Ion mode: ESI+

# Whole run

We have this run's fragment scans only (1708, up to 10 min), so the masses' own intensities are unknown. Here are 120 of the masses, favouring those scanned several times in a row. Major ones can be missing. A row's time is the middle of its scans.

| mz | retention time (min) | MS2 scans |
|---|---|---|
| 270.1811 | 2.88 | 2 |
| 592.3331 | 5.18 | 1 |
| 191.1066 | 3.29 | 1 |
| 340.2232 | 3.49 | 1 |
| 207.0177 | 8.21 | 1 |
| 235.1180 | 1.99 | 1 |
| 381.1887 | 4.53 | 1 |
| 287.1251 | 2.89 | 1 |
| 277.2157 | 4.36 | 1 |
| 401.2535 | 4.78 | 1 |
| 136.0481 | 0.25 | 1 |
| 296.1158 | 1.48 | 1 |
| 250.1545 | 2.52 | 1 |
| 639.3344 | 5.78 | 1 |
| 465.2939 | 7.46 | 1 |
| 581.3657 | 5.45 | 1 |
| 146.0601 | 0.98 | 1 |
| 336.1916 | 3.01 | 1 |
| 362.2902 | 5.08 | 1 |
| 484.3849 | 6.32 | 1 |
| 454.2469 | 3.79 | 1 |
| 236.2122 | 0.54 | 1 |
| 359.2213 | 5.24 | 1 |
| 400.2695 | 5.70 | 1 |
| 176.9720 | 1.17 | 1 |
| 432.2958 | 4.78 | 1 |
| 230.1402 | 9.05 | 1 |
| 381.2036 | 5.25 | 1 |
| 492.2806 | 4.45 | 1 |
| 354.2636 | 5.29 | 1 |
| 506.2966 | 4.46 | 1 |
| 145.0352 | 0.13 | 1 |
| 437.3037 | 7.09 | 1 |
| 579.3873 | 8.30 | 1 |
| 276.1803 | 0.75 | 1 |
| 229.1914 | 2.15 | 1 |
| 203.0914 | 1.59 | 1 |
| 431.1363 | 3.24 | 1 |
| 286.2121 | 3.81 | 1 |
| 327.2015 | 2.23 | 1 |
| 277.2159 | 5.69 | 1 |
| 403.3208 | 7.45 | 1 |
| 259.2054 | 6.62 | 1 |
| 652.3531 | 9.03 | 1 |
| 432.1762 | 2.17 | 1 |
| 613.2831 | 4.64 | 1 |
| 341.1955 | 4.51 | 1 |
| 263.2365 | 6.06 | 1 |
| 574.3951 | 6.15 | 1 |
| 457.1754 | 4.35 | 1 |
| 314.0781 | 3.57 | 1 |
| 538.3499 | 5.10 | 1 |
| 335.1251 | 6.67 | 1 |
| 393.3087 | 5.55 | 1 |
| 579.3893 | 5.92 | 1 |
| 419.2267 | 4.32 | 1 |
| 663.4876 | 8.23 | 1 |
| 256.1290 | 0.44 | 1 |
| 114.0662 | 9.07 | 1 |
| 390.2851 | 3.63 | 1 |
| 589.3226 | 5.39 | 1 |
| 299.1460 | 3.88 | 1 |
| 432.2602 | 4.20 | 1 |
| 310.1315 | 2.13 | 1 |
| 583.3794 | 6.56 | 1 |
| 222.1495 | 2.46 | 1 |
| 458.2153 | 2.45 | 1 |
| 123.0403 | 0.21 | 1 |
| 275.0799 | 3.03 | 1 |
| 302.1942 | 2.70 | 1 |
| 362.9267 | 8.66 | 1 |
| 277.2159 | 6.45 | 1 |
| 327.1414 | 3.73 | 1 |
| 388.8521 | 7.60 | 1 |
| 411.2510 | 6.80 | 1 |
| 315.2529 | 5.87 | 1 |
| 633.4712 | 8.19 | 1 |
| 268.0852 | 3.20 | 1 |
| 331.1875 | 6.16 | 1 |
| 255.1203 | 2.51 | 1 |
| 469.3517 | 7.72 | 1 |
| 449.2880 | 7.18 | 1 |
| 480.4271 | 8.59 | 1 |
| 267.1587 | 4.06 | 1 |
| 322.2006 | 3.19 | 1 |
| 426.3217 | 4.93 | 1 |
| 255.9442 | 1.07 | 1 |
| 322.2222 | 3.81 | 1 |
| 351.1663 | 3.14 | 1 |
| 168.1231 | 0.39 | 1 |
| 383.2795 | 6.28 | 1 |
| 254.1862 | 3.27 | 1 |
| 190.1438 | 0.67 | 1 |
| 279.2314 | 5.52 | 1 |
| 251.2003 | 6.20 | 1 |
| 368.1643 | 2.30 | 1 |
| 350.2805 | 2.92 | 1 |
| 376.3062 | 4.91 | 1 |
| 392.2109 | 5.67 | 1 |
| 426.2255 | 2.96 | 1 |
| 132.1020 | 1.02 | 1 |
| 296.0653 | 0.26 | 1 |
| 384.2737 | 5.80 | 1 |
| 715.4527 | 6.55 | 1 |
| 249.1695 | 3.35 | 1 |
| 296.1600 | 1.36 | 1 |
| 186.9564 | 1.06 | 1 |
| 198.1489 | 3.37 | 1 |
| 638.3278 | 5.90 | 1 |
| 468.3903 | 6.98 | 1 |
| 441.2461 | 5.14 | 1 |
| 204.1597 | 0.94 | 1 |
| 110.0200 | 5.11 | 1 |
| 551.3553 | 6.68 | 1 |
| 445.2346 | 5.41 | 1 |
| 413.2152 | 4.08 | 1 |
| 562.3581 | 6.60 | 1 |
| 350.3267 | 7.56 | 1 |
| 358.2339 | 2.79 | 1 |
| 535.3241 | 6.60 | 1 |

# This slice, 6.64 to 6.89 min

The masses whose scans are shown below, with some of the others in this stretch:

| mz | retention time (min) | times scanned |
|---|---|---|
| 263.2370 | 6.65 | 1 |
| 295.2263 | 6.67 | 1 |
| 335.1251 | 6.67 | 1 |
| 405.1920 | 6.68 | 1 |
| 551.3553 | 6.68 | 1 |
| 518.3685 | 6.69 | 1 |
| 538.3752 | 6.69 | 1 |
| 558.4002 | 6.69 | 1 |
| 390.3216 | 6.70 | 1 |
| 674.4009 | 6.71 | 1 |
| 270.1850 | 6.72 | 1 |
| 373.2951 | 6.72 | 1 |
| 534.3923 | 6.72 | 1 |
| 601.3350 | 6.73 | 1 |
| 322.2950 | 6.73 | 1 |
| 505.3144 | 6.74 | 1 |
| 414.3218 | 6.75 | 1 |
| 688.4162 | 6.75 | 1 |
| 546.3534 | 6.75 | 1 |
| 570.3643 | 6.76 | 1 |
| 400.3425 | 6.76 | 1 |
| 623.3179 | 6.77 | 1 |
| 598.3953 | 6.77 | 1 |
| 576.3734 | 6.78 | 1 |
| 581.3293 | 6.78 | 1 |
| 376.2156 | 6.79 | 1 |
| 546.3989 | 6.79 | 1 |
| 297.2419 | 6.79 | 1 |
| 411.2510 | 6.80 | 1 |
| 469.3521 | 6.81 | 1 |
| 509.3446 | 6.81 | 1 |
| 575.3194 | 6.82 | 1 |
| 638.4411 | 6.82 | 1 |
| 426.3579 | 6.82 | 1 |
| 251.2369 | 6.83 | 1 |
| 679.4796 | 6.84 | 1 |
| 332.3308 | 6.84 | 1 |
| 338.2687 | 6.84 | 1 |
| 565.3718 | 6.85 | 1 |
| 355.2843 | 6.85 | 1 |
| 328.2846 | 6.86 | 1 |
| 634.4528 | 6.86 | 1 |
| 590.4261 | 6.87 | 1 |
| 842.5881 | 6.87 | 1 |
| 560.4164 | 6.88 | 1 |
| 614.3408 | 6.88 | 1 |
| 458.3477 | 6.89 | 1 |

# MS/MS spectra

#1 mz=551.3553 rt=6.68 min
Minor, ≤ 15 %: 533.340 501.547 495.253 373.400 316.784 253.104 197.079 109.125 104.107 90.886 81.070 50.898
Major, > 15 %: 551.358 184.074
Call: By mass alone: 104.107 C5H14NO+, 81.070 C6H9+. Formula: undetermined. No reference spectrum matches.

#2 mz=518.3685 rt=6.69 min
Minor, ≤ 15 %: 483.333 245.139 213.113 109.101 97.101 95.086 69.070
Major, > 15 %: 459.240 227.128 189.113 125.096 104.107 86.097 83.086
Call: Losses from the precursor: H2O + NH3 to 483.333. Ranked ion formulas (unconfirmed): C27H52NO8+, score 0.72. Under C27H52NO8+: assigned product ions: 483.333 C27H47O7+, 245.139 C12H21O5+, 227.128 C12H19O4+, 213.113 C11H17O4+, 189.113 C9H17O4+, 125.096 C8H13O+, 109.101 C8H13+, 97.101 C7H13+, 95.086 C7H11+, 83.086 C6H11+, 69.070 C5H9+. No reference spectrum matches.

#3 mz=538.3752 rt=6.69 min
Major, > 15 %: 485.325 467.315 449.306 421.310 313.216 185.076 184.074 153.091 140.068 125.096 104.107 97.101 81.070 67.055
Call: By mass alone: 104.107 C5H14NO+, 97.101 C7H13+, 81.070 C6H9+, 67.055 C5H7+. Formula: undetermined. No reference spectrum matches.

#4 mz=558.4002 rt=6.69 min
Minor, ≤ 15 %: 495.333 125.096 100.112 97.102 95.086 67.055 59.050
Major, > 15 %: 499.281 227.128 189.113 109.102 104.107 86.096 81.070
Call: Ranked ion formulas (unconfirmed): C30H56NO8+, score 0.62. Under C30H56NO8+: assigned product ions: 495.333 C28H47O7+, 227.128 C12H19O4+, 189.113 C9H17O4+, 125.096 C8H13O+, 109.102 C8H13+, 97.102 C7H13+, 95.086 C7H11+, 81.070 C6H9+, 67.055 C5H7+, 59.050 C3H7O+. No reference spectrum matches.

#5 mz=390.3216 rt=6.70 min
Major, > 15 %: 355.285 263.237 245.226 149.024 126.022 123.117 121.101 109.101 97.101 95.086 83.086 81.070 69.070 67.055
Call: Best ion formula, uncertain: C21H44NO5+. This ion alone may not settle the call.
Assigned peaks:
355.285 C21H39O4+ (loss of H2O + NH3)
263.237 C18H31O+
245.226 C18H29+
123.117 C9H15+
121.101 C9H13+
109.101 C8H13+
97.101 C7H13+
95.086 C7H11+
83.086 C6H11+
81.070 C6H9+
69.070 C5H9+
67.055 C5H7+

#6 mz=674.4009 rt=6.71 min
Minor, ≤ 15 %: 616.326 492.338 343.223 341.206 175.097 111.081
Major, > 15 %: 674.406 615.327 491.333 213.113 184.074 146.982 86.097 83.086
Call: Losses from the precursor: C3H9N to 615.327. By mass alone: 111.081 C7H11O+, 86.097 C5H12N+, 83.086 C6H11+. Formula: undetermined. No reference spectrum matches. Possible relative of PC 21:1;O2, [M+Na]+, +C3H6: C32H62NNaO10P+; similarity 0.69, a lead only.

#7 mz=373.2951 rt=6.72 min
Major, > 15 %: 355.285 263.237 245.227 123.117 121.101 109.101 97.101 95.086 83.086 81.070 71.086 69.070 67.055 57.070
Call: A weak lead: MG 18:1;O, C21H40O5, [M+H]+.
Assigned peaks:
355.285 C21H39O4+ (loss of H2O)
263.237 C18H31O+
245.227 C18H29+
123.117 C9H15+
121.101 C9H13+
109.101 C8H13+
97.101 C7H13+
95.086 C7H11+
83.086 C6H11+
81.070 C6H9+
71.086 C5H11+
69.070 C5H9+
67.055 C5H7+
57.070 C4H9+

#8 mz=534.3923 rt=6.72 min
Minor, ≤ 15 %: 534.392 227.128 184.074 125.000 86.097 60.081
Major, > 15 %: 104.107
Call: Likely the lipid LPC O-20:2 (C28H56NO6P, [M+H]+).
Assigned peaks:
534.392 precursor
184.074 C5H15NO4P+
125.000 C2H6O4P+
104.107 C5H14NO+
86.097 C5H12N+
60.081 C3H10N+

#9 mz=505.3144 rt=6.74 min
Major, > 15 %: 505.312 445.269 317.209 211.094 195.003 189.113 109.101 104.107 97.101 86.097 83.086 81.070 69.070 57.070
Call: By mass alone: 109.101 C8H13+, 104.107 C5H14NO+, 97.101 C7H13+, 86.097 C5H12N+, 83.086 C6H11+, 81.070 C6H9+, 69.070 C5H9+, 57.070 C4H9+. Formula: undetermined. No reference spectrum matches.

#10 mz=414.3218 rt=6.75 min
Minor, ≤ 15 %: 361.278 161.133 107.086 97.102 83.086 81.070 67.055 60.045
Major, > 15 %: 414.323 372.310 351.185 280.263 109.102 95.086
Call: Best ion formula, uncertain: C23H44NO5+.
Assigned peaks:
414.323 precursor
372.310 C21H42NO4+ (loss of C2H2O)
280.263 C18H34NO+
161.133 C12H17+
109.102 C8H13+
107.086 C8H11+
97.102 C7H13+
95.086 C7H11+
83.086 C6H11+
81.070 C6H9+
67.055 C5H7+
60.045 C2H6NO+

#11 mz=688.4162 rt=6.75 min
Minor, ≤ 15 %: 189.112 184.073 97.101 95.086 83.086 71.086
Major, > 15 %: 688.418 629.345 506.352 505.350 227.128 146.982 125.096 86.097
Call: Likely the lipid PC 25:1;O2 (C33H64NO10P, [M+Na]+).
Assigned peaks:
688.418 precursor
629.345 C30H55NaO10P+ (loss of C3H9N)
227.128 C12H19O4+
189.112 C9H17O4+
146.982 C2H5NaO4P+
125.096 C8H13O+
97.101 C7H13+
95.086 C7H11+
86.097 C5H12N+
83.086 C6H11+
71.086 C5H11+

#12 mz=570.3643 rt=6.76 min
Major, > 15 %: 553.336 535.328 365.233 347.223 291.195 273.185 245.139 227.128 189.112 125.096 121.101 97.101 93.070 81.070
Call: Likely formula C30H48O9 ([M+NH4]+, ion C30H52NO9+).
Assigned peaks:
553.336 C30H49O9+ (loss of NH3)
535.328 C30H47O8+ (loss of H2O + NH3)
365.233 C21H33O5+
347.223 C21H31O4+
291.195 C18H27O3+
273.185 C18H25O2+
245.139 C12H21O5+
227.128 C12H19O4+
189.112 C9H17O4+
125.096 C8H13O+
121.101 C9H13+
97.101 C7H13+
93.070 C7H9+
81.070 C6H9+

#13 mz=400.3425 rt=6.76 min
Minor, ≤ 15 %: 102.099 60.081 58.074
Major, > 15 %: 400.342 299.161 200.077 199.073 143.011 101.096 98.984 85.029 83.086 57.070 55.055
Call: Level 3: CAR 16:0 | C23H45NO4 | [M+H]+. Branching and the place of the chain on the backbone are not determined.
Assigned peaks:
400.342 precursor
101.096 C6H13O+
85.029 C4H5O2+
83.086 C6H11+
60.081 C3H10N+
57.070 C4H9+
55.055 C4H7+

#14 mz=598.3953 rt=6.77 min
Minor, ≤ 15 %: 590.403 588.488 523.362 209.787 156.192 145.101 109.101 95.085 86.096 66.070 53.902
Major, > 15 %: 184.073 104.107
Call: Losses from the precursor: C2H5NO2 to 523.362. By mass alone: 145.101 C11H13+, 109.101 C8H13+, 104.107 C5H14NO+, 95.085 C7H11+, 86.096 C5H12N+. Formula: undetermined. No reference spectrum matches.

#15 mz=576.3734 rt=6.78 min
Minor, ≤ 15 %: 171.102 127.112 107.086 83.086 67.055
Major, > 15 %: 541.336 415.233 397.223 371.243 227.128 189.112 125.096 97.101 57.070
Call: Best ion formula, uncertain: C29H54NO10+.
Assigned peaks:
541.336 C29H49O9+ (loss of H2O + NH3)
415.233 C21H35O8+
371.243 C20H35O6+
227.128 C12H19O4+
189.112 C9H17O4+
171.102 C9H15O3+
127.112 C8H15O+
125.096 C8H13O+
107.086 C8H11+
97.101 C7H13+
83.086 C6H11+
67.055 C5H7+
57.070 C4H9+

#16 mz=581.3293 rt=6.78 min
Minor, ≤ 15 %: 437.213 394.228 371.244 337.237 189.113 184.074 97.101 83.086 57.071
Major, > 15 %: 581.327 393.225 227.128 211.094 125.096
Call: By mass alone: 125.096 C8H13O+, 97.101 C7H13+, 83.086 C6H11+, 57.071 C4H9+. Formula: undetermined. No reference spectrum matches.

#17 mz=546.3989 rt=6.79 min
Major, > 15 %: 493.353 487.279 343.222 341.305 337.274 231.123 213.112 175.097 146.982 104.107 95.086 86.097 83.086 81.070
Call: Best ion formula, uncertain: C29H56NO8+. This scan alone may not settle the call.
Assigned peaks:
493.353 C29H49O6+ (loss of 2 H2O + NH3)
341.305 C21H41O3+
337.274 C21H37O3+
231.123 C11H19O5+
213.112 C11H17O4+
175.097 C8H15O4+
95.086 C7H11+
83.086 C6H11+
81.070 C6H9+

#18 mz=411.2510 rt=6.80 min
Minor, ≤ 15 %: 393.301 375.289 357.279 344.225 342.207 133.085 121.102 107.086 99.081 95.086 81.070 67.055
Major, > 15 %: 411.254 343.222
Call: Appears at about the same time as scan 7, and together they fit one molecule, C21H40O5, as [M+H]+ there and [M+K]+ here. From this scan alone: Best ion formula, uncertain: C24H36NaO4+. This ion alone may not settle the call.

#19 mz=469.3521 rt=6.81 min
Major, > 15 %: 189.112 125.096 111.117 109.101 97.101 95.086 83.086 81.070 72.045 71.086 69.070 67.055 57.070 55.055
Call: By mass alone: 111.117 C8H15+, 109.101 C8H13+, 97.101 C7H13+, 95.086 C7H11+, 83.086 C6H11+, 81.070 C6H9+, 72.045 C3H6NO+, 71.086 C5H11+, 69.070 C5H9+, 67.055 C5H7+, 57.070 C4H9+, 55.055 C4H7+. Formula: undetermined. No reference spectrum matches.

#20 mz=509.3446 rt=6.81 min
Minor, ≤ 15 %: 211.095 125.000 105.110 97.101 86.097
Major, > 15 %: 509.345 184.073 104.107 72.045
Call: By mass alone: 104.107 C5H14NO+, 86.097 C5H12N+, 72.045 C3H6NO+. Formula: undetermined. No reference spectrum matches.

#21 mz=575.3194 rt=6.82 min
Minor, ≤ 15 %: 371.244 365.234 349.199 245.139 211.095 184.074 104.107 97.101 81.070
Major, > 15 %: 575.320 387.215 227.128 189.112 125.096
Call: Elutes with scan 12, and together they fit one molecule, C30H48O9, as [M+NH4]+ there and [M+Na]+ here. So this ion is probably C30H48NaO9+.
Assigned peaks:
575.320 precursor
371.244 C20H35O6+
365.234 C21H33O5+
349.199 C18H30NaO5+
245.139 C12H21O5+
227.128 C12H19O4+
211.095 C9H16NaO4+
189.112 C9H17O4+
125.096 C8H13O+
97.101 C7H13+
81.070 C6H9+

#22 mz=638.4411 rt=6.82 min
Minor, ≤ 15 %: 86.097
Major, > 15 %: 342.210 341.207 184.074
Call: The ion is C32H65NO9P+.

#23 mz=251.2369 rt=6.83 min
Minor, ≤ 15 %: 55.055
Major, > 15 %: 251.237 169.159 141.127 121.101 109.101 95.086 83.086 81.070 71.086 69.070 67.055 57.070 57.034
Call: The ion is C17H31O+. Likely class: Organooxygen compounds.
Assigned peaks:
251.237 precursor
169.159 C11H21O+ (loss of C6H10)
141.127 C9H17O+
121.101 C9H13+
109.101 C8H13+
95.086 C7H11+
83.086 C6H11+
81.070 C6H9+
71.086 C5H11+
69.070 C5H9+
67.055 C5H7+
57.070 C4H9+
57.034 C3H5O+
55.055 C4H7+

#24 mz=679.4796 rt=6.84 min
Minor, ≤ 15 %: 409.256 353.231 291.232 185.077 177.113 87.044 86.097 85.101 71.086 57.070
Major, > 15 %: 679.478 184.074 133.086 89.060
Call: By mass alone: 89.060 C4H9O2+, 87.044 C4H7O2+, 86.097 C5H12N+, 85.101 C6H13+, 71.086 C5H11+. Formula: undetermined. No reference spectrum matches.

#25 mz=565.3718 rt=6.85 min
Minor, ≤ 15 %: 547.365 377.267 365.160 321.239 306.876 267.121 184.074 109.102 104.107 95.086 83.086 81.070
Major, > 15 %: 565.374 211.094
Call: Best ion formula, uncertain: C30H54NaO8+.
Assigned peaks:
565.374 precursor
377.267 C21H38NaO4+
321.239 C18H34NaO3+
267.121 C12H20NaO5+
211.094 C9H16NaO4+
109.102 C8H13+
95.086 C7H11+
83.086 C6H11+
81.070 C6H9+

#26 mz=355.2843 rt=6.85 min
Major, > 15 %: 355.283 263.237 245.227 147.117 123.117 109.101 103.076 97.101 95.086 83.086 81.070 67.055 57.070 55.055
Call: The ion is C21H39O4+.
Assigned peaks:
355.283 precursor
263.237 C18H31O+ (loss of C3H8O3)
245.227 C18H29+
147.117 C11H15+
123.117 C9H15+
109.101 C8H13+
103.076 C5H11O2+
97.101 C7H13+
95.086 C7H11+
83.086 C6H11+
81.070 C6H9+
67.055 C5H7+
57.070 C4H9+
55.055 C4H7+

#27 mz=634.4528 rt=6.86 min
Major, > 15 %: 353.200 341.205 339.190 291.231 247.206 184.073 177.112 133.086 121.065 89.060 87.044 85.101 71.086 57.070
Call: By mass alone: 133.086 C6H13O3+, 121.065 C8H9O+, 89.060 C4H9O2+, 87.044 C4H7O2+, 85.101 C6H13+, 71.086 C5H11+, 57.070 C4H9+. Formula: undetermined. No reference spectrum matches.

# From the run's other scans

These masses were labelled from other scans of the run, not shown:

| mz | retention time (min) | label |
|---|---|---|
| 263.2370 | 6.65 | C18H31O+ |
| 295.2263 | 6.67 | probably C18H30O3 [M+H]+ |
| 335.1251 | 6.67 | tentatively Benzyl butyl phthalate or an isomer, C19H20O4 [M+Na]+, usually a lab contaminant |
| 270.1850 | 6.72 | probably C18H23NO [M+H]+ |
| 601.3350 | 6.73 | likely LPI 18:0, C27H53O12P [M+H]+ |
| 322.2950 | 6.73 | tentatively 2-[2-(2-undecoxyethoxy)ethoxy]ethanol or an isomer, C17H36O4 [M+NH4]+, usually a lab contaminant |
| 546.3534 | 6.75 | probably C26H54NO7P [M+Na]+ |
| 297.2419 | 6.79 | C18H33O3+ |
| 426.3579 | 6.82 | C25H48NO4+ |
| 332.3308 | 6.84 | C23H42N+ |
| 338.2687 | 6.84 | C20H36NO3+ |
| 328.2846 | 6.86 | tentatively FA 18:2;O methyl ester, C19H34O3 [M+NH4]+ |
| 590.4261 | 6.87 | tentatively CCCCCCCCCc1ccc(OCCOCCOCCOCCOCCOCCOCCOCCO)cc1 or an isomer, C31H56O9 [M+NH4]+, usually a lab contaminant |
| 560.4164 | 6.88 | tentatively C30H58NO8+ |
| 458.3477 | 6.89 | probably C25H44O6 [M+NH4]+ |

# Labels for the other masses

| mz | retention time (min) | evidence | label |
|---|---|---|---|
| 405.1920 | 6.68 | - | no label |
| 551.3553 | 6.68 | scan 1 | no label |
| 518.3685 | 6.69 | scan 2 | no label |
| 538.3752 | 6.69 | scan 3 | no label |
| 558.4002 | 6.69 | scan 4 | no label |
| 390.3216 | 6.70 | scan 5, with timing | probably [M+NH4]+ of the molecule that gives 373.2951 (tentatively MG 18:1;O) |
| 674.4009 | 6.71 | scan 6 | no label |
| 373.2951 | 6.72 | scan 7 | tentatively MG 18:1;O, C21H40O5 [M+H]+ |
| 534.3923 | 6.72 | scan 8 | likely LPC O-20:2, C28H56NO6P [M+H]+ |
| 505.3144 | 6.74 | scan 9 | no label |
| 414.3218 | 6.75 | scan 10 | tentatively C23H44NO5+ |
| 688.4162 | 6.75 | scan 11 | likely PC 25:1;O2, C33H64NO10P [M+Na]+ |
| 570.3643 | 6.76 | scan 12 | probably C30H48O9 [M+NH4]+ |
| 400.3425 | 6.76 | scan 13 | CAR 16:0, C23H45NO4 [M+H]+ |
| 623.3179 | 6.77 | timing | probably [M+Na]+ of the molecule that gives 601.3350 (likely LPI 18:0) |
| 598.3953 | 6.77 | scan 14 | no label |
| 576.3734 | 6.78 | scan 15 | tentatively C29H54NO10+ |
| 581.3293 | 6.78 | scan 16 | no label |
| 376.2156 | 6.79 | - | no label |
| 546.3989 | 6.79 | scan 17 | tentatively C29H56NO8+ |
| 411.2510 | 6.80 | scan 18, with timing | tentatively C24H36NaO4+, though it may just be [M+K]+ of the molecule that gives 373.2951 (tentatively MG 18:1;O) |
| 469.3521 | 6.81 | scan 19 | no label |
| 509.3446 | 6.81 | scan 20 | no label |
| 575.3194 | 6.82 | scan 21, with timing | probably [M+Na]+ of the molecule that gives 570.3643 (C30H48O9) |
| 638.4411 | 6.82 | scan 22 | probably C32H65NO9P+ |
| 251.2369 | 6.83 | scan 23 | C17H31O+ |
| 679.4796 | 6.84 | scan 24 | no label |
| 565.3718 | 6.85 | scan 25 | tentatively C30H54NaO8+ |
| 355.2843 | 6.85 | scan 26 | C21H39O4+ |
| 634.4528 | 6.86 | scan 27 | no label |
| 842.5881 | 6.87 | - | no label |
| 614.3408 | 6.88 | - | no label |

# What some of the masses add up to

- At 6.72 min, 2 masses probably come from one molecule, tentatively MG 18:1;O (C21H40O5): 373.2951 [M+H]+ and 390.3216 [M+NH4]+.
- At 6.73 min, 2 masses probably come from one molecule, likely LPI 18:0 (C27H53O12P): 601.3350 [M+H]+ and 623.3179 [M+Na]+.
- At 6.76 min, 2 masses probably come from one molecule, C30H48O9: 570.3643 [M+NH4]+ and 575.3194 [M+Na]+.